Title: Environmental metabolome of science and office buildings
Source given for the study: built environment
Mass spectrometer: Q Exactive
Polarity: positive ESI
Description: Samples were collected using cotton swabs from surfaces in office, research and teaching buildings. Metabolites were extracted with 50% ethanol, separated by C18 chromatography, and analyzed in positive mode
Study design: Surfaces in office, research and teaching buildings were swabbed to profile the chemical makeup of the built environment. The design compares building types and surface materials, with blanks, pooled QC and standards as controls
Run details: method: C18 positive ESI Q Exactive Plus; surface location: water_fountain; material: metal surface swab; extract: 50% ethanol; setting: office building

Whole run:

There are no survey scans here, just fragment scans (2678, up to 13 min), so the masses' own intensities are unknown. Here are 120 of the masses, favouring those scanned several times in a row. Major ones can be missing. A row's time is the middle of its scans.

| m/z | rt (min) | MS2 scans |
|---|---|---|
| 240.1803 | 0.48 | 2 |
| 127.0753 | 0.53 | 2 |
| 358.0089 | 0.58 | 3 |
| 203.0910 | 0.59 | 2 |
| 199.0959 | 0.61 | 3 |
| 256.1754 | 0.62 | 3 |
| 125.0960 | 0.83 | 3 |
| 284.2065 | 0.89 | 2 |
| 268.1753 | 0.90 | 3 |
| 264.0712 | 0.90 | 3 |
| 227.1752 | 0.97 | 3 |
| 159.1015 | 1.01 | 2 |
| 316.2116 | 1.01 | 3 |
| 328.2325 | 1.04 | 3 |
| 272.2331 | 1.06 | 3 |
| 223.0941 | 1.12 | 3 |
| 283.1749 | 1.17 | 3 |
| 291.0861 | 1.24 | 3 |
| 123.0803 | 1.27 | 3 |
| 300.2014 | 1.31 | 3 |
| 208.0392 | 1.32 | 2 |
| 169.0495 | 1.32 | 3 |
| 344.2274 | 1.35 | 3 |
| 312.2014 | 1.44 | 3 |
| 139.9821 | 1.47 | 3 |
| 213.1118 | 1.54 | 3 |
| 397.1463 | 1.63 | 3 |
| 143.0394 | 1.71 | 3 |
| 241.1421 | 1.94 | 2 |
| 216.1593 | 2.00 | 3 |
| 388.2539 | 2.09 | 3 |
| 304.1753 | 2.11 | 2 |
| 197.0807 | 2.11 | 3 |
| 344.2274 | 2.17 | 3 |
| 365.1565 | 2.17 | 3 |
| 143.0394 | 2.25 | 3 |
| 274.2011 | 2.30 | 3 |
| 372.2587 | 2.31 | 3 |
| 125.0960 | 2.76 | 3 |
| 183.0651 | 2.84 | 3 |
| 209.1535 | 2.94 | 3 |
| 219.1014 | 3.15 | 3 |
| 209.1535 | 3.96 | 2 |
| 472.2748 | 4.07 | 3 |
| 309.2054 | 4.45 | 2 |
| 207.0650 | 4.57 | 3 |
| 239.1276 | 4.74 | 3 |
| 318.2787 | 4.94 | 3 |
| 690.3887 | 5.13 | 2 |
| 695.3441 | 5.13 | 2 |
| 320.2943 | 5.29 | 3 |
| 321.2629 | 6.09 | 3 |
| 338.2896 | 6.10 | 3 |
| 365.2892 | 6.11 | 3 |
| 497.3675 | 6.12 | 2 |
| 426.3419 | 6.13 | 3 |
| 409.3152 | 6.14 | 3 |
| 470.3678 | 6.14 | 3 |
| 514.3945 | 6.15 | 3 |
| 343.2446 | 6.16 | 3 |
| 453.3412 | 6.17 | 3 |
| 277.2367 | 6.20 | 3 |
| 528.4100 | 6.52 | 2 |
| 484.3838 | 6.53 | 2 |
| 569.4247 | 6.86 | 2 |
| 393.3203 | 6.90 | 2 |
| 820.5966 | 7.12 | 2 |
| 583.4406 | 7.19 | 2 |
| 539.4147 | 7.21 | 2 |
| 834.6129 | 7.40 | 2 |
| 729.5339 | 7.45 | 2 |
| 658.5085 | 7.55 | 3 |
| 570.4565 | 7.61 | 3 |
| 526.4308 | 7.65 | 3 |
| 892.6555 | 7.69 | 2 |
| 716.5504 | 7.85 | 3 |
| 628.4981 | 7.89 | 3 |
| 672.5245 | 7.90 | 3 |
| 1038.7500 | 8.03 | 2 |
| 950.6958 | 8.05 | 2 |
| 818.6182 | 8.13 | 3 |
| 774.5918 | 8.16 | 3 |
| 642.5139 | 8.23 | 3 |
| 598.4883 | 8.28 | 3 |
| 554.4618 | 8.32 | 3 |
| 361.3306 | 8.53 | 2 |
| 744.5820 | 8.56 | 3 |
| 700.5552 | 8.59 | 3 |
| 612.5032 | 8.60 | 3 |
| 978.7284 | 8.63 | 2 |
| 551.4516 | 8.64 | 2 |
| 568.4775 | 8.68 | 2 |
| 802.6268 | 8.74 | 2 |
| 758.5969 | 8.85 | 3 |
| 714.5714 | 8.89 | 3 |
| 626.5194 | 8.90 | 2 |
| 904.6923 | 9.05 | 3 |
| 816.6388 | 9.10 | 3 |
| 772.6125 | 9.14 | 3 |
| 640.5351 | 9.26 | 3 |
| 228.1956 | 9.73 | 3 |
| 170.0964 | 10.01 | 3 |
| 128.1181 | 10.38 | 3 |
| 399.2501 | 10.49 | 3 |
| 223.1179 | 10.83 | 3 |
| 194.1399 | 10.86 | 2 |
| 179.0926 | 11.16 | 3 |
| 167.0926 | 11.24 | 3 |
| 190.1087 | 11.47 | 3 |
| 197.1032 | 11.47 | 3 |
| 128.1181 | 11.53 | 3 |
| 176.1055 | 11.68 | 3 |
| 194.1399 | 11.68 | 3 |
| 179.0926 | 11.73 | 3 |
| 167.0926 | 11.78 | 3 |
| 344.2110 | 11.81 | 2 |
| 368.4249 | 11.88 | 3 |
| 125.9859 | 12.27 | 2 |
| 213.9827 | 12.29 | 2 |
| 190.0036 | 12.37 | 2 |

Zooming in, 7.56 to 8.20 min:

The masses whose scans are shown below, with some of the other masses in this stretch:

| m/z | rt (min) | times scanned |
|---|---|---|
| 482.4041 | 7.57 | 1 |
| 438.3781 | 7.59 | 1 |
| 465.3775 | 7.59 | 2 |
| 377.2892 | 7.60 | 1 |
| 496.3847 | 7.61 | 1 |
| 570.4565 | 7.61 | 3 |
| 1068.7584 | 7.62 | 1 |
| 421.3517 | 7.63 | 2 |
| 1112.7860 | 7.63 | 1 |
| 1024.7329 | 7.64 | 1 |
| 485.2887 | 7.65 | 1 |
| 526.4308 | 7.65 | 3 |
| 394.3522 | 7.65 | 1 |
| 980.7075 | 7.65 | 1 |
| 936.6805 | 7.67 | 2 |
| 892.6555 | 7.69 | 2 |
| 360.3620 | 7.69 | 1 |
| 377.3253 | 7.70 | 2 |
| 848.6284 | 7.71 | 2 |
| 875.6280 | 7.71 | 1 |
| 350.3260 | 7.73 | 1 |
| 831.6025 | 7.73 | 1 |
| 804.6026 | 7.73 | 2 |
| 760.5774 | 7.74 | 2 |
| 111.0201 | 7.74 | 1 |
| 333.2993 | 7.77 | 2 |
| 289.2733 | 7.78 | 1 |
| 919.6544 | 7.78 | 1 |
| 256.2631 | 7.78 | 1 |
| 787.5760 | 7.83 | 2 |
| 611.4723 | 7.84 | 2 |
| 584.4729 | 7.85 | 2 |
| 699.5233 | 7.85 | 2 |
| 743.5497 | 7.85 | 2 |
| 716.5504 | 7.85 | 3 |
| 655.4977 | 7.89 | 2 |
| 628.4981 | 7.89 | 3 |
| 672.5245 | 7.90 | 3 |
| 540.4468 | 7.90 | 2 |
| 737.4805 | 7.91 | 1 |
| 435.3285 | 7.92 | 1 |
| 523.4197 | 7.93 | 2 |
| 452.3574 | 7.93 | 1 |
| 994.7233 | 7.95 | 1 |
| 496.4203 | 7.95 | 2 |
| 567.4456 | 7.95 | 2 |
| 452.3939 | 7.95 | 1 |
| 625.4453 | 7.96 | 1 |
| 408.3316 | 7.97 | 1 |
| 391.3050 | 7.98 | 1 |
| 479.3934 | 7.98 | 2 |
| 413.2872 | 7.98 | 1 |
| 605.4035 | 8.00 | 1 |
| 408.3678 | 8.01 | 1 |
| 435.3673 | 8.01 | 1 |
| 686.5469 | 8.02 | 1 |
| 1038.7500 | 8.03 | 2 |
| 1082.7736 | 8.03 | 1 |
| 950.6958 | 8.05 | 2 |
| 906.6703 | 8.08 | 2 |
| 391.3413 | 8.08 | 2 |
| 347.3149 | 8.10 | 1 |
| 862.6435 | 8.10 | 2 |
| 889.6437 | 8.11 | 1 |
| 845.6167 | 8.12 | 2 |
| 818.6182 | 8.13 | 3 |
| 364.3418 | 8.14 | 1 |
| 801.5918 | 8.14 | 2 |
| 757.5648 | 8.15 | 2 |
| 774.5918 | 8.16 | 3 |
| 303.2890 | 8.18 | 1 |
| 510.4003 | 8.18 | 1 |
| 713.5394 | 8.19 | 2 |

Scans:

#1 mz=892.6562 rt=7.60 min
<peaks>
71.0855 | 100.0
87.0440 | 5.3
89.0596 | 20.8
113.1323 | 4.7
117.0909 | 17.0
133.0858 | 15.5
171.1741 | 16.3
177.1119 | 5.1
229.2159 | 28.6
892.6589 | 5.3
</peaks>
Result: C44H94NO16+; most likely C44H90O16 as [M+NH4]+. No structure assigned. Likely class: Organooxygen compounds. A better scan would help confirm this.
Assigned peaks:
- 892.6589 C44H94NO16+ (precursor)
- 229.2159 C14H29O2+
- 177.1119 C8H17O4+
- 171.1741 C11H23O+
- 117.0909 C6H13O2+
- 113.1323 C8H17+
- 89.0596 C4H9O2+
- 87.0440 C4H7O2+
- 71.0855 C5H11+
Candidates for C44H90O16 [M+NH4]+, with the chance of each:
- CCCCCCCCCCOCC(C)OCC(C)OCC(C)OCC(C)OCCOCCOCCOCCOCCOCCOCCOCCOCCOCCOCCO (in silico) (0.15)
- something else (0.85)

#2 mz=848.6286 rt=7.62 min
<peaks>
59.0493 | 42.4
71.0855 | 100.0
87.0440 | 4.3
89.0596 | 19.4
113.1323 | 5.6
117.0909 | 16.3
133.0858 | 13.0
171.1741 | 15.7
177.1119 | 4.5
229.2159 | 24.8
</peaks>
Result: Ion formula probably C42H90NO15+.
Assigned peaks:
- 229.2159 C14H29O2+
- 177.1119 C8H17O4+
- 171.1741 C11H23O+
- 117.0909 C6H13O2+
- 113.1323 C8H17+
- 89.0596 C4H9O2+
- 87.0440 C4H7O2+
- 71.0855 C5H11+
- 59.0493 C3H7O+
Candidates for C42H86O15 [M+NH4]+, with the chance of each:
- CCCCCCCCOCC(C)OCC(C)OCC(C)OCC(C)OCC(C)OCC(C)OCCOCCOCCOCCOCCOCCOCCOCCO (in silico) (0.22)
- something else (0.78)

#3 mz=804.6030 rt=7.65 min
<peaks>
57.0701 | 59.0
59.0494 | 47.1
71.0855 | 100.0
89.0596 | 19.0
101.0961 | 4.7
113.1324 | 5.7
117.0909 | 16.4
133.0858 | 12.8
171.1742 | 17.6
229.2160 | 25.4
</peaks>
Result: C40H86NO14+; most likely C40H82O14 as [M+NH4]+. No structure assigned. Likely class: Organooxygen compounds.
Assigned peaks:
- 229.2160 C14H29O2+
- 171.1742 C11H23O+
- 117.0909 C6H13O2+
- 113.1324 C8H17+
- 101.0961 C6H13O+
- 89.0596 C4H9O2+
- 71.0855 C5H11+
- 59.0494 C3H7O+
- 57.0701 C4H9+
Candidates for C40H82O14 [M+NH4]+, with the chance of each:
- CCCCCCCCOCC(C)OCC(C)OCC(C)OCC(C)OCC(C)OCC(C)OCCOCCOCCOCCOCCOCCOCCO (in silico) (0.15)
- CCCCCCCCCCOCC(C)OCC(C)OCC(C)OCC(C)OCCOCCOCCOCCOCCOCCOCCOCCOCCO (in silico) (0.04)
- something else (0.81)

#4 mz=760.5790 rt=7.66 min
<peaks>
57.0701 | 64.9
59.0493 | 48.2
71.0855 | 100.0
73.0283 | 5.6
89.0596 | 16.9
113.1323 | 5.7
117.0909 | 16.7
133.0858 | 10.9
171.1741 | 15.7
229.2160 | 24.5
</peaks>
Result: C38H82NO13+; most likely C38H78O13 as [M+NH4]+. No structure assigned. Likely class: Organooxygen compounds.
Assigned peaks:
- 229.2160 C14H29O2+
- 171.1741 C11H23O+
- 117.0909 C6H13O2+
- 113.1323 C8H17+
- 89.0596 C4H9O2+
- 73.0283 C3H5O2+
- 71.0855 C5H11+
- 59.0493 C3H7O+
- 57.0701 C4H9+
Candidates for C38H78O13 [M+NH4]+, with the chance of each:
- CCCCCCCCOCC(C)OCC(C)OCC(C)OCC(C)OCC(C)OCC(C)OCCOCCOCCOCCOCCOCCO (in silico) (0.16)
- something else (0.84)

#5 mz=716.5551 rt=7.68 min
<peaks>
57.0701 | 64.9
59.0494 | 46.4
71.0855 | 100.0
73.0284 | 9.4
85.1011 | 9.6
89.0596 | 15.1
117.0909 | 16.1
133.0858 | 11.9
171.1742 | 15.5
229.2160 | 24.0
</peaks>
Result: Fragments with one fitting formula: 171.1742 C11H23O+, 117.0909 C6H13O2+, 89.0596 C4H9O2+, 85.1011 C6H13+, 73.0284 C3H5O2+, 71.0855 C5H11+, 59.0494 C3H7O+, 57.0701 C4H9+. Commonly read as 89.0596 (polyethylene glycol unit), though other structures fit.

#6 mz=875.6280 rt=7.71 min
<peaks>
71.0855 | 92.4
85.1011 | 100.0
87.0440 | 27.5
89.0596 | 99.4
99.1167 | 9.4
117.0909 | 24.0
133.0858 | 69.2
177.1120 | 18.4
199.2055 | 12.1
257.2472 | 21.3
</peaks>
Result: Appears at about the same time as scan 1, and the two masses fit one molecule, C44H90O16, as [M+NH4]+ there and [M+H]+ here. The ion is then C44H91O16+.
Assigned peaks:
- 257.2472 C16H33O2+
- 199.2055 C13H27O+
- 177.1120 C8H17O4+
- 117.0909 C6H13O2+
- 99.1167 C7H15+
- 89.0596 C4H9O2+
- 87.0440 C4H7O2+
- 85.1011 C6H13+
- 71.0855 C5H11+

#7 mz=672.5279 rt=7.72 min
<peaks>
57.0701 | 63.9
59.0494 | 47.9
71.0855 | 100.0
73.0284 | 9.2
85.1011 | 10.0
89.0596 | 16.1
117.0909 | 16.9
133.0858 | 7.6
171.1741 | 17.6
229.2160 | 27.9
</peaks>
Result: C34H74NO11+; most likely C34H70O11 as [M+NH4]+. No structure assigned. Likely class: Organooxygen compounds.
Assigned peaks:
- 229.2160 C14H29O2+
- 171.1741 C11H23O+
- 117.0909 C6H13O2+
- 89.0596 C4H9O2+
- 85.1011 C6H13+
- 73.0284 C3H5O2+
- 71.0855 C5H11+
- 59.0494 C3H7O+
- 57.0701 C4H9+
Candidates for C34H70O11 [M+NH4]+, with the chance of each:
- CCCCCCCCOCC(C)OCC(C)OCC(C)OCC(C)OCC(C)OCC(C)OCCOCCOCCOCCO (in silico) (0.13)
- something else (0.87)

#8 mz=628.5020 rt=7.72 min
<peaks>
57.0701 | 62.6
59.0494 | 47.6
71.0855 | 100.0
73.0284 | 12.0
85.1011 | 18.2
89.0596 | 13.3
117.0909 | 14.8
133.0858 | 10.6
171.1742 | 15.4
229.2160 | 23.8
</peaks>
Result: Fragments with one fitting formula: 171.1742 C11H23O+, 117.0909 C6H13O2+, 89.0596 C4H9O2+, 85.1011 C6H13+, 73.0284 C3H5O2+, 71.0855 C5H11+, 59.0494 C3H7O+, 57.0701 C4H9+.

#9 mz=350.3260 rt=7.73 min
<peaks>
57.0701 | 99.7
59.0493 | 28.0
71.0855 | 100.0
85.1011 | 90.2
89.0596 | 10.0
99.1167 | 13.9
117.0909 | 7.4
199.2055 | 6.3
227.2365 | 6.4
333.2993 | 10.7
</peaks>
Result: C19H44NO4+; most likely C19H40O4 as [M+NH4]+. No structure assigned. Likely class: Organooxygen compounds.
Assigned peaks:
- 333.2993 C19H41O4+ loss of NH3
- 117.0909 C6H13O2+
- 99.1167 C7H15+
- 85.1011 C6H13+
- 71.0855 C5H11+
- 59.0493 C3H7O+
- 57.0701 C4H9+

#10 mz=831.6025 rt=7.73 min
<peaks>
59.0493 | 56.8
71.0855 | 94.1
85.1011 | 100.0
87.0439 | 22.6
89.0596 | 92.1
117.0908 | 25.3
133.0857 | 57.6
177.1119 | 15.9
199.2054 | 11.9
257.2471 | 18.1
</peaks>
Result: C42H87O15+; most likely C42H86O15 as [M+H]+. No structure assigned. Likely class: Organooxygen compounds.
Assigned peaks:
- 257.2471 C16H33O2+
- 199.2054 C13H27O+
- 177.1119 C8H17O4+
- 117.0908 C6H13O2+
- 89.0596 C4H9O2+
- 87.0439 C4H7O2+
- 85.1011 C6H13+
- 71.0855 C5H11+
- 59.0493 C3H7O+
Candidates for C42H86O15 [M+H]+, with the chance of each:
- CCCCCCCCCCCCCCOCCOCCOCCOCCOCCOCCOCCOCCOCCOCCOCCOCCOCCOCCO (0.50)
- something else (0.50)

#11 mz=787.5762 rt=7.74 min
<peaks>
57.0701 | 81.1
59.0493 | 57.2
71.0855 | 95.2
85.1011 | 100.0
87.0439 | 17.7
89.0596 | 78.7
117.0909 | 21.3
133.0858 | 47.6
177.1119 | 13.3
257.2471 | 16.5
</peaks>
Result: Tentatively CCCCCCCCCCCCCCOCCOCCOCCOCCOCCOCCOCCOCCOCCOCCOCCOCCOCCO or a related isomer (C40H82O14, [M+H]+).
Assigned peaks:
- 257.2471 C16H33O2+
- 177.1119 C8H17O4+
- 117.0909 C6H13O2+
- 89.0596 C4H9O2+
- 87.0439 C4H7O2+
- 85.1011 C6H13+
- 71.0855 C5H11+
- 59.0493 C3H7O+
- 57.0701 C4H9+
Candidates for C40H82O14 [M+H]+, with the chance of each:
- CCCCCCCCCCCCCCOCCOCCOCCOCCOCCOCCOCCOCCOCCOCCOCCOCCOCCO (0.41)
- something else (0.59)

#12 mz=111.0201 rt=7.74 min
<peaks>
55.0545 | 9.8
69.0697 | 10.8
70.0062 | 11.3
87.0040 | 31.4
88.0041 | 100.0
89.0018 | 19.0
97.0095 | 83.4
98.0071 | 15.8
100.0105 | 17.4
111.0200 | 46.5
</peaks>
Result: Not annotated.

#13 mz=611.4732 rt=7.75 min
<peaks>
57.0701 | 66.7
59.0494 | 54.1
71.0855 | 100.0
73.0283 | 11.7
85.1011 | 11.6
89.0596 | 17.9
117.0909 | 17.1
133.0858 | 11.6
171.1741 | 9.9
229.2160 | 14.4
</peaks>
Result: C32H67O10+; most likely C32H66O10 as [M+H]+. No structure assigned.
Assigned peaks:
- 229.2160 C14H29O2+
- 171.1741 C11H23O+
- 117.0909 C6H13O2+
- 89.0596 C4H9O2+
- 85.1011 C6H13+
- 73.0283 C3H5O2+
- 71.0855 C5H11+
- 59.0494 C3H7O+
- 57.0701 C4H9+
Candidates for C32H66O10 [M+H]+, with the chance of each:
- CCCCCCCCCCCCOCC(C)OCC(C)OCCOCCOCCOCCOCCOCCOCCO (0.20)
- CCCCCCCCCCCCCCOCCOCCOCCOCCOCCOCCOCCOCCOCCO (0.04)
- CCCCCCCCCCOCC(C)OCC(C)OCC(C)OCC(C)OCCOCCOCCOCCOCCO (in silico) (0.03)
- something else (0.73)

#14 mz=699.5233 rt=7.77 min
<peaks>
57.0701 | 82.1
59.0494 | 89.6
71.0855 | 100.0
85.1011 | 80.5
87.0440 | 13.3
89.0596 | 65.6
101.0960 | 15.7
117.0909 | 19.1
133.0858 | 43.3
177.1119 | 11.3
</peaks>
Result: Tentatively CCCCCCCCCCCCCCOCCOCCOCCOCCOCCOCCOCCOCCOCCOCCOCCO or a related isomer (C36H74O12, [M+H]+). Likely class: Organooxygen compounds.
Assigned peaks:
- 177.1119 C8H17O4+
- 117.0909 C6H13O2+
- 101.0960 C6H13O+
- 89.0596 C4H9O2+
- 87.0440 C4H7O2+
- 85.1011 C6H13+
- 71.0855 C5H11+
- 59.0494 C3H7O+
- 57.0701 C4H9+

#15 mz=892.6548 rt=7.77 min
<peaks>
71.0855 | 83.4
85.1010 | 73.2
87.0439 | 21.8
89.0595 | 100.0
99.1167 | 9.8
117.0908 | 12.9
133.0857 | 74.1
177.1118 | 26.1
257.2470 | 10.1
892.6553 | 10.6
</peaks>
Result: C44H94NO16+; most likely C44H90O16 as [M+NH4]+. No structure assigned. Likely class: Organooxygen compounds.
Assigned peaks:
- 892.6553 C44H94NO16+ (precursor)
- 257.2470 C16H33O2+
- 177.1118 C8H17O4+
- 117.0908 C6H13O2+
- 99.1167 C7H15+
- 89.0595 C4H9O2+
- 87.0439 C4H7O2+
- 85.1010 C6H13+
- 71.0855 C5H11+
Candidates for C44H90O16 [M+NH4]+, with the chance of each:
- CCCCCCCCCCOCC(C)OCC(C)OCC(C)OCC(C)OCCOCCOCCOCCOCCOCCOCCOCCOCCOCCOCCO (in silico) (0.21)
- something else (0.79)

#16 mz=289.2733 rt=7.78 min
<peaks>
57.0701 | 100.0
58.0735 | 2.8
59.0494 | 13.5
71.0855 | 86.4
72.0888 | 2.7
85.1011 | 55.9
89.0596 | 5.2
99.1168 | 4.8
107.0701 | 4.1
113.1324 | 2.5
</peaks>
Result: C17H37O3+; most likely C17H36O3 as [M+H]+. No structure assigned.
Assigned peaks:
- 107.0701 C4H11O3+
- 99.1168 C7H15+
- 85.1011 C6H13+
- 71.0855 C5H11+
- 59.0494 C3H7O+
- 57.0701 C4H9+
Candidates for C17H36O3 [M+H]+, with the chance of each:
- 2-(2-tridecoxyethoxy)ethanol, CCCCCCCCCCCCCOCCOCCO (0.28)
- 2-[2-(11-methyldodecoxy)ethoxy]ethanol, CC(C)CCCCCCCCCCOCCOCCO (0.06)
- CCC(C)CCCCCCCCCOCCOCCO (in silico) (0.03)
- something else (0.63)

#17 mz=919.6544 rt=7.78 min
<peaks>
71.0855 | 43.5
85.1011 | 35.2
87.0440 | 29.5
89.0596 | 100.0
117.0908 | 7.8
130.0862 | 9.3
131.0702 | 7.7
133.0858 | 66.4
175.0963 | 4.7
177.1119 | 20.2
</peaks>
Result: The ion is C46H95O17+. This ion alone may not settle the call.
Assigned peaks:
- 177.1119 C8H17O4+
- 175.0963 C8H15O4+
- 131.0702 C6H11O3+
- 117.0908 C6H13O2+
- 89.0596 C4H9O2+
- 87.0440 C4H7O2+
- 85.1011 C6H13+
- 71.0855 C5H11+

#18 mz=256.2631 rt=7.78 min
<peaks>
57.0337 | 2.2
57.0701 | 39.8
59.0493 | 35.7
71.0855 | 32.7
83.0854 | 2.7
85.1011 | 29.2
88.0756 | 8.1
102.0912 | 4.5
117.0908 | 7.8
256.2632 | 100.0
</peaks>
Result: C16H34NO+; most likely C16H33NO as [M+H]+. No structure assigned. Likely class: Fatty Acyls.
Assigned peaks:
- 256.2632 C16H34NO+ (precursor)
- 102.0912 C5H12NO+
- 88.0756 C4H10NO+
- 85.1011 C6H13+
- 83.0854 C6H11+
- 71.0855 C5H11+
- 59.0493 C3H7O+
- 57.0701 C4H9+
- 57.0337 C3H5O+

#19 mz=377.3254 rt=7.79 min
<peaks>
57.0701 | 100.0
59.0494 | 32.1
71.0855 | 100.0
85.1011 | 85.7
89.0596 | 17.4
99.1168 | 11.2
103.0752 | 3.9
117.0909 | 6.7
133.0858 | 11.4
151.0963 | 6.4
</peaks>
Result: Tentatively 2-[2-[2-(2-tridecoxyethoxy)ethoxy]ethoxy]ethanol, CCCCCCCCCCCCCOCCOCCOCCOCCO or a related isomer (C21H44O5, [M+H]+). Likely class: Organooxygen compounds.
Assigned peaks:
- 151.0963 C6H15O4+
- 117.0909 C6H13O2+
- 99.1168 C7H15+
- 85.1011 C6H13+
- 71.0855 C5H11+
- 59.0494 C3H7O+
- 57.0701 C4H9+
Candidates for C21H44O5 [M+H]+, with the chance of each:
- 2-[2-[2-(2-tridecoxyethoxy)ethoxy]ethoxy]ethanol, CCCCCCCCCCCCCOCCOCCOCCOCCO (0.35)
- something else (0.65)

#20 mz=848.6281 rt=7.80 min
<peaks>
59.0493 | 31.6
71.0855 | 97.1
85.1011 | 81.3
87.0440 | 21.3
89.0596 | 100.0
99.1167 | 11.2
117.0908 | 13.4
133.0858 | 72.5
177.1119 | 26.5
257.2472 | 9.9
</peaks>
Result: Elutes with scan 10, and the two masses fit one molecule, C42H86O15, as [M+H]+ there and [M+NH4]+ here. So this ion is probably C42H90NO15+.
Assigned peaks:
- 257.2472 C16H33O2+
- 177.1119 C8H17O4+
- 117.0908 C6H13O2+
- 99.1167 C7H15+
- 89.0596 C4H9O2+
- 87.0440 C4H7O2+
- 85.1011 C6H13+
- 71.0855 C5H11+
- 59.0493 C3H7O+
Candidates for C42H86O15 [M+NH4]+, with the chance of each:
- CCCCCCCCCCOCC(C)OCC(C)OCC(C)OCC(C)OCCOCCOCCOCCOCCOCCOCCOCCOCCOCCO (in silico) (0.21)
- something else (0.79)

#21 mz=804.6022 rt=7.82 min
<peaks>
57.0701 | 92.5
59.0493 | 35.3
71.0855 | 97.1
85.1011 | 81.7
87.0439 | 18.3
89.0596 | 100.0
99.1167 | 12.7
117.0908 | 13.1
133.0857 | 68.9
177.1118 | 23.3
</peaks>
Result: Tentatively CCCCCCCCCCCCCCOCCOCCOCCOCCOCCOCCOCCOCCOCCOCCOCCOCCOCCO or a related isomer (C40H82O14, [M+NH4]+). Likely class: Organooxygen compounds.
Assigned peaks:
- 177.1118 C8H17O4+
- 117.0908 C6H13O2+
- 99.1167 C7H15+
- 89.0596 C4H9O2+
- 87.0439 C4H7O2+
- 85.1011 C6H13+
- 71.0855 C5H11+
- 59.0493 C3H7O+
- 57.0701 C4H9+

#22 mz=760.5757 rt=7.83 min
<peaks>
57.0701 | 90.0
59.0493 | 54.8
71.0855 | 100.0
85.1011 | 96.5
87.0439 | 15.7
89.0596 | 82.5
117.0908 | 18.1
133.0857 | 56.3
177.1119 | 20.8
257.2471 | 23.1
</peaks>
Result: C38H82NO13+; most likely C38H78O13 as [M+NH4]+. No structure assigned.
Assigned peaks:
- 257.2471 C16H33O2+
- 177.1119 C8H17O4+
- 117.0908 C6H13O2+
- 89.0596 C4H9O2+
- 87.0439 C4H7O2+
- 85.1011 C6H13+
- 71.0855 C5H11+
- 59.0493 C3H7O+
- 57.0701 C4H9+
Candidates for C38H78O13 [M+NH4]+, with the chance of each:
- CCCCCCCCCCOCC(C)OCC(C)OCC(C)OCC(C)OCCOCCOCCOCCOCCOCCOCCOCCO (in silico) (0.21)
- something else (0.79)

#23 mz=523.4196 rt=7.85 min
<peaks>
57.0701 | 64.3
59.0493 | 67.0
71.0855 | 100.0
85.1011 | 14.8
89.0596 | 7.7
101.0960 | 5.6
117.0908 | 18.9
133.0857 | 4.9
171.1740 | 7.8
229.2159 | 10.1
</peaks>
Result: Ion formula probably C28H59O8+. Likely class: Organooxygen compounds.
Assigned peaks:
- 229.2159 C14H29O2+
- 171.1740 C11H23O+
- 117.0908 C6H13O2+
- 101.0960 C6H13O+
- 85.1011 C6H13+
- 71.0855 C5H11+
- 59.0493 C3H7O+
- 57.0701 C4H9+

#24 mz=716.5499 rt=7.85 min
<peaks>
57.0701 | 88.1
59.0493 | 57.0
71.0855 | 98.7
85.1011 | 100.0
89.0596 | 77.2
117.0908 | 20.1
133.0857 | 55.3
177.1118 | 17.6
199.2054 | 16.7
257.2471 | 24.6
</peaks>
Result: Appears at about the same time as scan 14, and the two masses fit one molecule, C36H74O12, as [M+H]+ there and [M+NH4]+ here. That would make the ion C36H78NO12+.
Assigned peaks:
- 257.2471 C16H33O2+
- 199.2054 C13H27O+
- 177.1118 C8H17O4+
- 117.0908 C6H13O2+
- 89.0596 C4H9O2+
- 85.1011 C6H13+
- 71.0855 C5H11+
- 59.0493 C3H7O+
- 57.0701 C4H9+
Candidates for C36H74O12 [M+NH4]+, with the chance of each:
- CCCCCCCCCCOCC(C)OCC(C)OCC(C)OCC(C)OCCOCCOCCOCCOCCOCCOCCO (in silico) (0.16)
- something else (0.84)

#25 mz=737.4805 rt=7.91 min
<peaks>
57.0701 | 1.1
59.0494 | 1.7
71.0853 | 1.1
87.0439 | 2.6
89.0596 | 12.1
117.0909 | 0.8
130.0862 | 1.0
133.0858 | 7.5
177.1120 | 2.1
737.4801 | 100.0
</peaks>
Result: Appears at about the same time as scan 14, and together they fit one molecule, C36H74O12, as [M+H]+ there and [M+K]+ here. That would make the ion C36H74KO12+.
Assigned peaks:
- 737.4801 C36H74KO12+ (precursor)
- 177.1120 C8H17O4+
- 117.0909 C6H13O2+
- 89.0596 C4H9O2+
- 87.0439 C4H7O2+
- 71.0853 C5H11+
- 59.0494 C3H7O+
- 57.0701 C4H9+

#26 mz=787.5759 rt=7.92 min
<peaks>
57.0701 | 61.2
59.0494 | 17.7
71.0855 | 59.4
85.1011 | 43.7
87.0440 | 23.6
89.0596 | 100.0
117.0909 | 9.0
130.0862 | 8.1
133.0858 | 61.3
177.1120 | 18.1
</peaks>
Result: Tentatively CCCCCCCCCCCCCCOCCOCCOCCOCCOCCOCCOCCOCCOCCOCCOCCOCCOCCO or a related isomer (C40H82O14, [M+H]+).
Assigned peaks:
- 177.1120 C8H17O4+
- 117.0909 C6H13O2+
- 89.0596 C4H9O2+
- 87.0440 C4H7O2+
- 85.1011 C6H13+
- 71.0855 C5H11+
- 59.0494 C3H7O+
- 57.0701 C4H9+
Candidates for C40H82O14 [M+H]+, with the chance of each:
- CCCCCCCCCCCCCCOCCOCCOCCOCCOCCOCCOCCOCCOCCOCCOCCOCCOCCO (0.41)
- something else (0.59)

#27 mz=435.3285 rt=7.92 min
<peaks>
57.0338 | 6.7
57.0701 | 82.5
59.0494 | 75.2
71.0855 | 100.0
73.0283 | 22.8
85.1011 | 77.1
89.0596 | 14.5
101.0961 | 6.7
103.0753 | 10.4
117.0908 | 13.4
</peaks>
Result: Tentative formulas, best first: C27H47O2S+ 0.12. Fragments with one fitting formula: 117.0908 C6H13O2+, 103.0753 C5H11O2+, 101.0961 C6H13O+, 89.0596 C4H9O2+, 85.1011 C6H13+, 73.0283 C3H5O2+, 71.0855 C5H11+, 59.0494 C3H7O+, 57.0701 C4H9+, 57.0338 C3H5O+.

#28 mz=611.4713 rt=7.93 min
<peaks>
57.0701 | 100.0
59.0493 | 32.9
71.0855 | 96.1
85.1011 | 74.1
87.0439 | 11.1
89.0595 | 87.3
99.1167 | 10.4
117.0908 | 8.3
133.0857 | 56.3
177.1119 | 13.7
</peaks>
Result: C32H67O10+; most likely C32H66O10 as [M+H]+. No structure assigned. Likely class: Organooxygen compounds.
Assigned peaks:
- 177.1119 C8H17O4+
- 117.0908 C6H13O2+
- 99.1167 C7H15+
- 89.0595 C4H9O2+
- 87.0439 C4H7O2+
- 85.1011 C6H13+
- 71.0855 C5H11+
- 59.0493 C3H7O+
- 57.0701 C4H9+
Candidates for C32H66O10 [M+H]+, with the chance of each:
- CCCCCCCCCCCCOCC(C)OCC(C)OCCOCCOCCOCCOCCOCCOCCO (0.20)
- CCCCCCCCCCCCCCOCCOCCOCCOCCOCCOCCOCCOCCOCCO (0.04)
- CCCCCCCCCCOCC(C)OCC(C)OCC(C)OCC(C)OCCOCCOCCOCCOCCO (in silico) (0.03)
- something else (0.73)

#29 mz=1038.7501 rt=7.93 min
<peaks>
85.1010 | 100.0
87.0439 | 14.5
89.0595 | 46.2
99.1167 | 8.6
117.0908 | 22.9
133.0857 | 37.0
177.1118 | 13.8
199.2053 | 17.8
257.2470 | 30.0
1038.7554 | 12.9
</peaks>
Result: Ion formula probably C51H108NO19+.
Assigned peaks:
- 1038.7554 C51H108NO19+ (precursor)
- 257.2470 C16H33O2+
- 199.2053 C13H27O+
- 177.1118 C8H17O4+
- 117.0908 C6H13O2+
- 99.1167 C7H15+
- 89.0595 C4H9O2+
- 87.0439 C4H7O2+
- 85.1010 C6H13+
Candidates for C51H104O19 [M+NH4]+, with the chance of each:
- CCCCCCCCCCCCCCCOCCOCCOCCOCCOCCOCCOCCOCCOCCOCCOCCOCCOCCOCCOCCOCCOCCOCCO (0.19)
- CCCCCCCCCCCCCOCC(C)OCC(C)OCCOCCOCCOCCOCCOCCOCCOCCOCCOCCOCCOCCOCCOCCOCCOCCO (in silico) (0.03)
- CCCCCCCCCCCCCOCCOCCOCCOCCOCCOCCOCCOCCOCCOCCOCCOCCOCCOCCOCCOCCOCCOCCOCC (in silico) (0.03)
- something else (0.75)

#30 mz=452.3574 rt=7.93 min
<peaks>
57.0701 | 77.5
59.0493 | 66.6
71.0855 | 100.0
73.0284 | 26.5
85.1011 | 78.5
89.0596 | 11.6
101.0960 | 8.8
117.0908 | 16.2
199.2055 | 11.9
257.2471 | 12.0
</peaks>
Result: C23H50NO7+; most likely C23H46O7 as [M+NH4]+. No structure assigned.
Assigned peaks:
- 257.2471 C16H33O2+
- 199.2055 C13H27O+
- 117.0908 C6H13O2+
- 101.0960 C6H13O+
- 89.0596 C4H9O2+
- 85.1011 C6H13+
- 73.0284 C3H5O2+
- 71.0855 C5H11+
- 59.0493 C3H7O+
- 57.0701 C4H9+

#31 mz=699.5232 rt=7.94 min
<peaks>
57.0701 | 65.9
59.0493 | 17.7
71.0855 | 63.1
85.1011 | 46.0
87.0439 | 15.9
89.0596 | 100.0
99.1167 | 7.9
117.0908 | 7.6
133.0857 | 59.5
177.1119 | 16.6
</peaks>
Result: Tentatively CCCCCCCCCCCCCCOCCOCCOCCOCCOCCOCCOCCOCCOCCOCCOCCO or a related isomer (C36H74O12, [M+H]+). Likely class: Organooxygen compounds.
Assigned peaks:
- 177.1119 C8H17O4+
- 117.0908 C6H13O2+
- 99.1167 C7H15+
- 89.0596 C4H9O2+
- 87.0439 C4H7O2+
- 85.1011 C6H13+
- 71.0855 C5H11+
- 59.0493 C3H7O+
- 57.0701 C4H9+

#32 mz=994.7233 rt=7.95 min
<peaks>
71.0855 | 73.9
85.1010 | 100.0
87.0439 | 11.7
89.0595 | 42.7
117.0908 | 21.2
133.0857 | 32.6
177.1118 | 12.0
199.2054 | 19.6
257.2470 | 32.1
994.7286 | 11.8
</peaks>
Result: Fragments with one fitting formula: 117.0908 C6H13O2+, 89.0595 C4H9O2+, 87.0439 C4H7O2+, 85.1010 C6H13+, 71.0855 C5H11+. Commonly read as 89.0595 (polyethylene glycol unit), though other structures fit.

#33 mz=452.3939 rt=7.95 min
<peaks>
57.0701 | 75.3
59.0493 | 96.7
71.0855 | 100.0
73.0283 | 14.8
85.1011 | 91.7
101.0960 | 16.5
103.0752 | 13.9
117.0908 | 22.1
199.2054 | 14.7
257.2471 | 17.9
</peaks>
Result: Tentatively CCCCCCCCCCCCCCOCCOCCOCCOCCOCCO or a related isomer (C24H50O6, [M+NH4]+). Likely class: Organooxygen compounds.
Assigned peaks:
- 199.2054 C13H27O+
- 117.0908 C6H13O2+
- 103.0752 C5H11O2+
- 101.0960 C6H13O+
- 85.1011 C6H13+
- 73.0283 C3H5O2+
- 71.0855 C5H11+
- 59.0493 C3H7O+
- 57.0701 C4H9+
Candidates for C24H50O6 [M+NH4]+, with the chance of each:
- CCCCCCCCCCCCCCOCCOCCOCCOCCOCCO (0.35)
- something else (0.65)

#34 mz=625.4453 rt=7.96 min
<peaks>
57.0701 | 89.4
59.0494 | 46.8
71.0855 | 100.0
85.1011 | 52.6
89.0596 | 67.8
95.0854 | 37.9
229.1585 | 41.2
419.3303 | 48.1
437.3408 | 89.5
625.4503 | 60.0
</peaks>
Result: Fragments with one fitting formula: 95.0854 C7H11+, 89.0596 C4H9O2+, 85.1011 C6H13+, 71.0855 C5H11+, 59.0494 C3H7O+, 57.0701 C4H9+. Commonly read as 89.0596 (polyethylene glycol unit), though other structures fit.

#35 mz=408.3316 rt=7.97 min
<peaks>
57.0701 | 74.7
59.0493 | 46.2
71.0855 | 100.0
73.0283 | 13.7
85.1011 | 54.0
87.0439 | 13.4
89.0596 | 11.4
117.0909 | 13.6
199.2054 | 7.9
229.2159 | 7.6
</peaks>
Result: C21H46NO6+; most likely C21H42O6 as [M+NH4]+. No structure assigned.
Assigned peaks:
- 229.2159 C14H29O2+
- 199.2054 C13H27O+
- 117.0909 C6H13O2+
- 87.0439 C4H7O2+
- 85.1011 C6H13+
- 73.0283 C3H5O2+
- 71.0855 C5H11+
- 59.0493 C3H7O+
- 57.0701 C4H9+

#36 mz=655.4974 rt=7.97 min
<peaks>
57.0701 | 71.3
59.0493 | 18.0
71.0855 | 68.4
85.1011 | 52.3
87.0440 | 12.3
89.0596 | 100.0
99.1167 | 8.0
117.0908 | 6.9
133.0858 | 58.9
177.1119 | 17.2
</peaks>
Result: This mass peaks at the same time as that of scan 7, and the two masses fit one molecule, C34H70O11, as [M+NH4]+ there and [M+H]+ here. Tentatively CCCCCCCCCCCCCCOCCOCCOCCOCCOCCOCCOCCOCCOCCOCCO or a related isomer (C34H70O11, [M+H]+). Likely class: Organooxygen compounds.
Assigned peaks:
- 177.1119 C8H17O4+
- 117.0908 C6H13O2+
- 99.1167 C7H15+
- 89.0596 C4H9O2+
- 87.0440 C4H7O2+
- 85.1011 C6H13+
- 71.0855 C5H11+
- 59.0493 C3H7O+
- 57.0701 C4H9+

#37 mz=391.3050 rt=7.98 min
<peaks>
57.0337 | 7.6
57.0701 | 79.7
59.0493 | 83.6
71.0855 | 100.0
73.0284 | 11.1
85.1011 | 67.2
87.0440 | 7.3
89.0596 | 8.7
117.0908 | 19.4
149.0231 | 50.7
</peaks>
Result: Appears at about the same time as scan 35, and the two masses fit one molecule, C21H42O6, as [M+NH4]+ there and [M+H]+ here. That would make the ion C21H43O6+.
Assigned peaks:
- 117.0908 C6H13O2+
- 87.0440 C4H7O2+
- 85.1011 C6H13+
- 73.0284 C3H5O2+
- 71.0855 C5H11+
- 59.0493 C3H7O+
- 57.0701 C4H9+
- 57.0337 C3H5O+

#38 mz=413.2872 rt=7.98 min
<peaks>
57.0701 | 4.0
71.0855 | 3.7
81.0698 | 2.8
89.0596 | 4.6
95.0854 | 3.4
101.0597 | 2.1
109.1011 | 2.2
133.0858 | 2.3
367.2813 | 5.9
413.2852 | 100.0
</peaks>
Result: Elutes with scan 35, and the two masses fit one molecule, C21H42O6, as [M+NH4]+ there and [M+Na]+ here. So this ion is probably C21H42NaO6+.
Assigned peaks:
- 413.2852 C21H42NaO6+ (precursor)
- 367.2813 C20H40NaO4+ loss of CH2O2
- 109.1011 C8H13+
- 101.0597 C5H9O2+
- 95.0854 C7H11+
- 81.0698 C6H9+
- 71.0855 C5H11+
- 57.0701 C4H9+

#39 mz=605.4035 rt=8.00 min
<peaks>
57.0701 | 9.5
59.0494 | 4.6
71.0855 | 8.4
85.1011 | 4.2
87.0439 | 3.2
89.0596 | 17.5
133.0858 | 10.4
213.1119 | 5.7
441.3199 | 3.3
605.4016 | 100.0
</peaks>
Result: Ion formula probably C35H57O8+. This spectrum alone may not be enough to confirm it.
Assigned peaks:
- 605.4016 C35H57O8+ (precursor)
- 441.3199 C25H45O6+
- 213.1119 C11H17O4+
- 87.0439 C4H7O2+
- 85.1011 C6H13+
- 71.0855 C5H11+
- 59.0494 C3H7O+
- 57.0701 C4H9+

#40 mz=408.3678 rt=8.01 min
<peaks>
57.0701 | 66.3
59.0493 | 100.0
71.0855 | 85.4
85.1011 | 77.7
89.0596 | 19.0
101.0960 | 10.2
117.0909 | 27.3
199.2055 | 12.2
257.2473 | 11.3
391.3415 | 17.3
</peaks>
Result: Tentatively 2-[2-[2-(2-tetradecoxyethoxy)ethoxy]ethoxy]ethanol, CCCCCCCCCCCCCCOCCOCCOCCOCCO or a related isomer (C22H46O5, [M+NH4]+). Likely class: Organooxygen compounds.
Assigned peaks:
- 391.3415 C22H47O5+ loss of NH3
- 199.2055 C13H27O+
- 117.0909 C6H13O2+
- 101.0960 C6H13O+
- 85.1011 C6H13+
- 71.0855 C5H11+
- 59.0493 C3H7O+
- 57.0701 C4H9+
Candidates for C22H46O5 [M+NH4]+, with the chance of each:
- 2-[2-[2-(2-tetradecoxyethoxy)ethoxy]ethoxy]ethanol, CCCCCCCCCCCCCCOCCOCCOCCOCCO (0.38)
- 1-[2-[2-[2-(2-methoxyethoxy)ethoxy]ethoxy]ethoxy]tridecane, CCCCCCCCCCCCCOCCOCCOCCOCCOC (0.04)
- something else (0.58)

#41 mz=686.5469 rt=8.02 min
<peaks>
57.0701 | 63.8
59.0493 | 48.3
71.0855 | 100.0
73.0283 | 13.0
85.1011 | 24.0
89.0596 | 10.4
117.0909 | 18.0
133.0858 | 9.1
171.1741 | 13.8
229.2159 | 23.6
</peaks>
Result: Tentative formulas, best first: C39H77NO6P+ 0.68. Under C39H77NO6P+: assigned ions: 229.2159 C14H29O2+, 171.1741 C11H23O+, 117.0909 C6H13O2+, 85.1011 C6H13+, 73.0283 C3H5O2+, 71.0855 C5H11+, 59.0493 C3H7O+, 57.0701 C4H9+.

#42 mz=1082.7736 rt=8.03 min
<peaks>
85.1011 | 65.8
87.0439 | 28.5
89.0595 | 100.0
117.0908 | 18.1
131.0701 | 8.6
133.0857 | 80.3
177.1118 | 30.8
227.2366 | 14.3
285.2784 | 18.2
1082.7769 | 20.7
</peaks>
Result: C53H112NO20+; most likely C53H108O20 as [M+NH4]+. No structure assigned.
Assigned peaks:
- 1082.7769 C53H112NO20+ (precursor)
- 285.2784 C18H37O2+
- 227.2366 C15H31O+
- 177.1118 C8H17O4+
- 131.0701 C6H11O3+
- 117.0908 C6H13O2+
- 89.0595 C4H9O2+
- 87.0439 C4H7O2+
- 85.1011 C6H13+
Candidates for C53H108O20 [M+NH4]+, with the chance of each:
- CCCCCCCCCCCCCCCOCCOCCOCCOCCOCCOCCOCCOCCOCCOCCOCCOCCOCCOCCOCCOCCOCCOCCOCCO (0.23)
- CCCCCCCCCCCCCOCC(C)OCC(C)OCCOCCOCCOCCOCCOCCOCCOCCOCCOCCOCCOCCOCCOCCOCCOCCOCCO (in silico) (0.03)
- CCCCCCCCCCCCOCCOCCOCCOCCOCCOCCOCCOCCOCCOCCOCCOCCOCCOCCOCCOCCOCCOCCOCCOC(C)C (in silico) (0.03)
- something else (0.71)

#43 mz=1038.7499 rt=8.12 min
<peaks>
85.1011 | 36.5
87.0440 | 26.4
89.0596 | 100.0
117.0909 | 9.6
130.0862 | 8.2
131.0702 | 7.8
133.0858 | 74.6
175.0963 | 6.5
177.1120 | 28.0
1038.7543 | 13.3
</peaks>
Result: Ion formula probably C51H108NO19+.
Assigned peaks:
- 1038.7543 C51H108NO19+ (precursor)
- 177.1120 C8H17O4+
- 175.0963 C8H15O4+
- 131.0702 C6H11O3+
- 117.0909 C6H13O2+
- 89.0596 C4H9O2+
- 87.0440 C4H7O2+
- 85.1011 C6H13+
Candidates for C51H104O19 [M+NH4]+, with the chance of each:
- CCCCCCCCCCCCCCCOCCOCCOCCOCCOCCOCCOCCOCCOCCOCCOCCOCCOCCOCCOCCOCCOCCOCCO (0.19)
- CCCCCCCCCCCCCOCC(C)OCC(C)OCCOCCOCCOCCOCCOCCOCCOCCOCCOCCOCCOCCOCCOCCOCCOCCO (in silico) (0.03)
- CCCCCCCCCCCCCOCCOCCOCCOCCOCCOCCOCCOCCOCCOCCOCCOCCOCCOCCOCCOCCOCCOCCOCC (in silico) (0.03)
- something else (0.75)

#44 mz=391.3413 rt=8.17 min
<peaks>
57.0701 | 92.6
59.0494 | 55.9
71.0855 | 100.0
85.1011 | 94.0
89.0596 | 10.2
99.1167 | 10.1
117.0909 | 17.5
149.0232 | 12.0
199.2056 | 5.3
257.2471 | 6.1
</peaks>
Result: Comes out with scan 40, and together they fit one molecule, C22H46O5, as [M+NH4]+ there and [M+H]+ here. Without that clue: Tentatively CCCCCCCCCCOCC(C)OCC(C)OCC(C)OCC(C)O or a related isomer (C22H46O5, [M+H]+). Likely class: Organooxygen compounds.
Assigned peaks:
- 257.2471 C16H33O2+
- 199.2056 C13H27O+
- 117.0909 C6H13O2+
- 99.1167 C7H15+
- 85.1011 C6H13+
- 71.0855 C5H11+
- 59.0494 C3H7O+
- 57.0701 C4H9+

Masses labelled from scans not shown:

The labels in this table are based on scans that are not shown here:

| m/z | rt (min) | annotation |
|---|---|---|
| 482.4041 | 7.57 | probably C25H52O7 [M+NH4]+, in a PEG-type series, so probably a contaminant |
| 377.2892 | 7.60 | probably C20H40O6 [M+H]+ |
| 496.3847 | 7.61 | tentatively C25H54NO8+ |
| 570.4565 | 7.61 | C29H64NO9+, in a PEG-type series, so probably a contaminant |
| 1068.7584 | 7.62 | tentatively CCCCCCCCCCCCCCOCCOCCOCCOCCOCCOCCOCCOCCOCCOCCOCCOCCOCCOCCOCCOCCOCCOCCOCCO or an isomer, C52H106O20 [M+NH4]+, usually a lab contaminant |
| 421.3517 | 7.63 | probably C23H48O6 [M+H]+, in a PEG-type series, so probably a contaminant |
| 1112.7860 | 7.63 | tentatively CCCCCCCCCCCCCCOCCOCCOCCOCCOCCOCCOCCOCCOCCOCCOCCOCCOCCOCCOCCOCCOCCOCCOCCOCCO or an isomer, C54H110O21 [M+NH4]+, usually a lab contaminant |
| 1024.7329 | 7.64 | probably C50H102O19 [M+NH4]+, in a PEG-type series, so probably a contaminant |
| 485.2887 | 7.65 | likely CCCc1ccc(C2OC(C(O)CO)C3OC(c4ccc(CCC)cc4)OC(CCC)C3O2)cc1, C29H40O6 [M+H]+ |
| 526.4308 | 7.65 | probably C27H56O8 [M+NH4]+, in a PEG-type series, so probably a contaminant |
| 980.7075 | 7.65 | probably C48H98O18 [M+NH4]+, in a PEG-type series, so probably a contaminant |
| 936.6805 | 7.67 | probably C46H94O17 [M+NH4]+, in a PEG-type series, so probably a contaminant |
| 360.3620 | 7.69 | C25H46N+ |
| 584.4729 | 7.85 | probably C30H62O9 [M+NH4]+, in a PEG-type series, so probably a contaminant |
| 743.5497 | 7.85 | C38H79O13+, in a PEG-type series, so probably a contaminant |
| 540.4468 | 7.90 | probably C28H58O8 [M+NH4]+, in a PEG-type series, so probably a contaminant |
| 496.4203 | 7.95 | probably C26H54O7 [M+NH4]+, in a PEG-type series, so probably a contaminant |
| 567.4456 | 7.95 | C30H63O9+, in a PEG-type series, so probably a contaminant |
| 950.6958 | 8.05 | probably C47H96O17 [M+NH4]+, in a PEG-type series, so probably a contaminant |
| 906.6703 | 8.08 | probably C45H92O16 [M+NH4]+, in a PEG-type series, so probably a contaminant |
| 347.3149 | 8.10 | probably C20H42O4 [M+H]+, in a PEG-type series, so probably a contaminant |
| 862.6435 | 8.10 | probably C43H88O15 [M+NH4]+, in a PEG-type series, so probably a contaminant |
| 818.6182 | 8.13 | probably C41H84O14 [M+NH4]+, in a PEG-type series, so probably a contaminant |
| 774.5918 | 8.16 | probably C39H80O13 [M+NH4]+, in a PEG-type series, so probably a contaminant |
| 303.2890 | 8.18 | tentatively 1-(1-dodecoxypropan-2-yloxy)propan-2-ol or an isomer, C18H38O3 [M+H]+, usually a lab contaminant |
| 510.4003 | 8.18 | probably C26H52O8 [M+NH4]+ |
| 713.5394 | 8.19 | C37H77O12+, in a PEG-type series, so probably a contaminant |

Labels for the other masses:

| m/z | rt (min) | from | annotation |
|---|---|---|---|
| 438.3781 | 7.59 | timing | probably [M+NH4]+ of the molecule that gives 421.3517 (C23H48O6), in a PEG-type series, so probably a contaminant |
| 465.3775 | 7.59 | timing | probably [M+H]+ of the molecule that gives 482.4041 (C25H52O7), in a PEG-type series, so probably a contaminant |
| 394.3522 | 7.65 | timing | probably [M+NH4]+ of the molecule that gives 377.3253 (C21H44O5), usually a lab contaminant |
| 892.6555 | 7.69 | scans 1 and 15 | probably C44H90O16 [M+NH4]+, in a PEG-type series, so probably a contaminant |
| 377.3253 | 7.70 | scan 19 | tentatively 2-[2-[2-(2-tridecoxyethoxy)ethoxy]ethoxy]ethanol or an isomer, C21H44O5 [M+H]+, usually a lab contaminant |
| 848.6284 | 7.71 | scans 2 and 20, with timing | probably [M+NH4]+ of the molecule that gives 831.6025 (C42H86O15), in a PEG-type series, so probably a contaminant |
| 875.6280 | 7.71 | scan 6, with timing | probably [M+H]+ of the molecule that gives 892.6555 (C44H90O16), in a PEG-type series, so probably a contaminant |
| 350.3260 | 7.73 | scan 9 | probably C19H40O4 [M+NH4]+, in a PEG-type series, so probably a contaminant |
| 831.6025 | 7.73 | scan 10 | probably C42H86O15 [M+H]+, in a PEG-type series, so probably a contaminant |
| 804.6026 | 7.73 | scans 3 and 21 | tentatively CCCCCCCCCCCCCCOCCOCCOCCOCCOCCOCCOCCOCCOCCOCCOCCOCCOCCO or an isomer, C40H82O14 [M+NH4]+, usually a lab contaminant |
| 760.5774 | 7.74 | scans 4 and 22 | probably C38H78O13 [M+NH4]+, in a PEG-type series, so probably a contaminant |
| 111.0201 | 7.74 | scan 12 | unknown |
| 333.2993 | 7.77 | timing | probably [M+H]+ of the molecule that gives 350.3260 (C19H40O4), in a PEG-type series, so probably a contaminant |
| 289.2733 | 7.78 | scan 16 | probably C17H36O3 [M+H]+, in a PEG-type series, so probably a contaminant |
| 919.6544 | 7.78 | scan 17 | probably C46H95O17+, in a PEG-type series, so probably a contaminant |
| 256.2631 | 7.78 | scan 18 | probably C16H33NO [M+H]+ |
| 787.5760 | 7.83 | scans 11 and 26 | tentatively CCCCCCCCCCCCCCOCCOCCOCCOCCOCCOCCOCCOCCOCCOCCOCCOCCOCCO or an isomer, C40H82O14 [M+H]+, usually a lab contaminant |
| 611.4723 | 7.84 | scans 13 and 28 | probably C32H66O10 [M+H]+, in a PEG-type series, so probably a contaminant |
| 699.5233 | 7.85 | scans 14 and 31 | tentatively CCCCCCCCCCCCCCOCCOCCOCCOCCOCCOCCOCCOCCOCCOCCOCCO or an isomer, C36H74O12 [M+H]+, usually a lab contaminant |
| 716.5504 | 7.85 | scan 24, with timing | probably [M+NH4]+ of the molecule that gives 699.5233 (C36H74O12), usually a lab contaminant |
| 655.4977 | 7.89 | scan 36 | tentatively CCCCCCCCCCCCCCOCCOCCOCCOCCOCCOCCOCCOCCOCCOCCO or an isomer, C34H70O11 [M+H]+, usually a lab contaminant |
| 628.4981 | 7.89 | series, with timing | probably [M+NH4]+ of the molecule that gives 611.4723 (C32H66O10), in a PEG-type series, so probably a contaminant |
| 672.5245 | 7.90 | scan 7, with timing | probably [M+NH4]+ of the molecule that gives 655.4977 (C34H70O11), usually a lab contaminant |
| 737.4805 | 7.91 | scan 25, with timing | probably [M+K]+ of the molecule that gives 699.5233 (C36H74O12), usually a lab contaminant |
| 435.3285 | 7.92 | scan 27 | unknown |
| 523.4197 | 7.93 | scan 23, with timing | probably [M+H]+ of the molecule that gives 540.4468 (C28H58O8), in a PEG-type series, so probably a contaminant |
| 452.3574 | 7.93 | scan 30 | probably C23H46O7 [M+NH4]+ |
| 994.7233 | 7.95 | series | probably an ethoxylated polymer, in a series with steps of C2H4O |
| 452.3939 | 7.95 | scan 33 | tentatively CCCCCCCCCCCCCCOCCOCCOCCOCCOCCO or an isomer, C24H50O6 [M+NH4]+, usually a lab contaminant |
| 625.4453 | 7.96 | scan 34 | unknown |
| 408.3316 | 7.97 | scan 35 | probably C21H42O6 [M+NH4]+ |
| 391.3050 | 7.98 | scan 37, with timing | probably [M+H]+ of the molecule that gives 408.3316 (C21H42O6) |
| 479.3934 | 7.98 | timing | probably [M+H]+ of the molecule that gives 496.4203 (C26H54O7), in a PEG-type series, so probably a contaminant |
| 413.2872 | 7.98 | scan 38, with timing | probably [M+Na]+ of the molecule that gives 408.3316 (C21H42O6) |
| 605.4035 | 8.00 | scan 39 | tentatively C35H57O8+ |
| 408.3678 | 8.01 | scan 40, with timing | tentatively 2-[2-[2-(2-tetradecoxyethoxy)ethoxy]ethoxy]ethanol or an isomer, C22H46O5 [M+NH4]+, usually a lab contaminant, though it may just be [M+NH4]+ of the molecule that gives 391.3413 (tentatively CCCCCCCCCCOCC(C)OCC(C)OCC(C)OCC(C)O or an isomer), usually a lab contaminant |
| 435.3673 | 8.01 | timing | probably [M+H]+ of the molecule that gives 452.3939 (tentatively CCCCCCCCCCCCCCOCCOCCOCCOCCOCCO or an isomer), usually a lab contaminant |
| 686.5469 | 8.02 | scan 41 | unknown |
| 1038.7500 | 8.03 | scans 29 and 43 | tentatively C51H108NO19+, in a PEG-type series, so probably a contaminant |
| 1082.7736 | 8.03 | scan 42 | probably C53H108O20 [M+NH4]+, in a PEG-type series, so probably a contaminant |
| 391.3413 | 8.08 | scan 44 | tentatively CCCCCCCCCCOCC(C)OCC(C)OCC(C)OCC(C)O or an isomer, C22H46O5 [M+H]+, usually a lab contaminant |
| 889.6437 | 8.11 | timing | probably [M+H]+ of the molecule that gives 906.6703 (C45H92O16), in a PEG-type series, so probably a contaminant |
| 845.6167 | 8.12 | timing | probably [M+H]+ of the molecule that gives 862.6435 (C43H88O15), in a PEG-type series, so probably a contaminant |
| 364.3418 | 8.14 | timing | probably [M+NH4]+ of the molecule that gives 347.3149 (C20H42O4), in a PEG-type series, so probably a contaminant |
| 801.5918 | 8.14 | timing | probably [M+H]+ of the molecule that gives 818.6182 (C41H84O14), in a PEG-type series, so probably a contaminant |
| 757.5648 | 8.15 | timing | probably [M+H]+ of the molecule that gives 774.5918 (C39H80O13), in a PEG-type series, so probably a contaminant |

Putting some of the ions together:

- At 7.57 min, 2 masses probably come from one molecule, C25H52O7, in a PEG-type series, so probably a contaminant: 482.4041 [M+NH4]+ and 465.3775 [M+H]+.
- At 7.63 min, 2 masses probably come from one molecule, C23H48O6, in a PEG-type series, so probably a contaminant: 421.3517 [M+H]+ and 438.3781 [M+NH4]+.
- At 7.69 min, 2 masses probably come from one molecule, C44H90O16, in a PEG-type series, so probably a contaminant: 892.6555 [M+NH4]+ and 875.6280 [M+H]+.
- At 7.70 min, 2 masses probably come from one molecule, tentatively 2-[2-[2-(2-tridecoxyethoxy)ethoxy]ethoxy]ethanol or an isomer (C21H44O5), usually a lab contaminant: 377.3253 [M+H]+ and 394.3522 [M+NH4]+.
- At 7.73 min, 2 masses probably come from one molecule, C19H40O4, in a PEG-type series, so probably a contaminant: 350.3260 [M+NH4]+ and 333.2993 [M+H]+.
- At 7.73 min, 2 masses probably come from one molecule, C42H86O15, in a PEG-type series, so probably a contaminant: 831.6025 [M+H]+ and 848.6284 [M+NH4]+.
- At 7.84 min, 2 masses probably come from one molecule, C32H66O10, in a PEG-type series, so probably a contaminant: 611.4723 [M+H]+ and 628.4981 [M+NH4]+.
- At 7.85 min, 3 masses probably come from one molecule, tentatively CCCCCCCCCCCCCCOCCOCCOCCOCCOCCOCCOCCOCCOCCOCCOCCO or an isomer (C36H74O12), usually a lab contaminant: 699.5233 [M+H]+, 716.5504 [M+NH4]+ and 737.4805 [M+K]+.
- At 7.89 min, 2 masses probably come from one molecule, tentatively CCCCCCCCCCCCCCOCCOCCOCCOCCOCCOCCOCCOCCOCCOCCO or an isomer (C34H70O11), usually a lab contaminant: 655.4977 [M+H]+ and 672.5245 [M+NH4]+.
- At 7.90 min, 2 masses probably come from one molecule, C28H58O8, in a PEG-type series, so probably a contaminant: 540.4468 [M+NH4]+ and 523.4197 [M+H]+.
- At 7.95 min, 2 masses probably come from one molecule, C26H54O7, in a PEG-type series, so probably a contaminant: 496.4203 [M+NH4]+ and 479.3934 [M+H]+.
- At 7.95 min, 2 masses probably come from one molecule, tentatively CCCCCCCCCCCCCCOCCOCCOCCOCCOCCO or an isomer (C24H50O6), usually a lab contaminant: 452.3939 [M+NH4]+ and 435.3673 [M+H]+.
- At 7.97 min, 3 masses probably come from one molecule, C21H42O6: 408.3316 [M+NH4]+, 391.3050 [M+H]+ and 413.2872 [M+Na]+.
- At 8.08 min, 2 masses probably come from one molecule, C45H92O16, in a PEG-type series, so probably a contaminant: 906.6703 [M+NH4]+ and 889.6437 [M+H]+.
- At 8.10 min, 2 masses probably come from one molecule, C20H42O4, in a PEG-type series, so probably a contaminant: 347.3149 [M+H]+ and 364.3418 [M+NH4]+.
- At 8.10 min, 2 masses probably come from one molecule, C43H88O15, in a PEG-type series, so probably a contaminant: 862.6435 [M+NH4]+ and 845.6167 [M+H]+.
- At 8.13 min, 2 masses probably come from one molecule, C41H84O14, in a PEG-type series, so probably a contaminant: 818.6182 [M+NH4]+ and 801.5918 [M+H]+.
- At 8.16 min, 2 masses probably come from one molecule, C39H80O13, in a PEG-type series, so probably a contaminant: 774.5918 [M+NH4]+ and 757.5648 [M+H]+.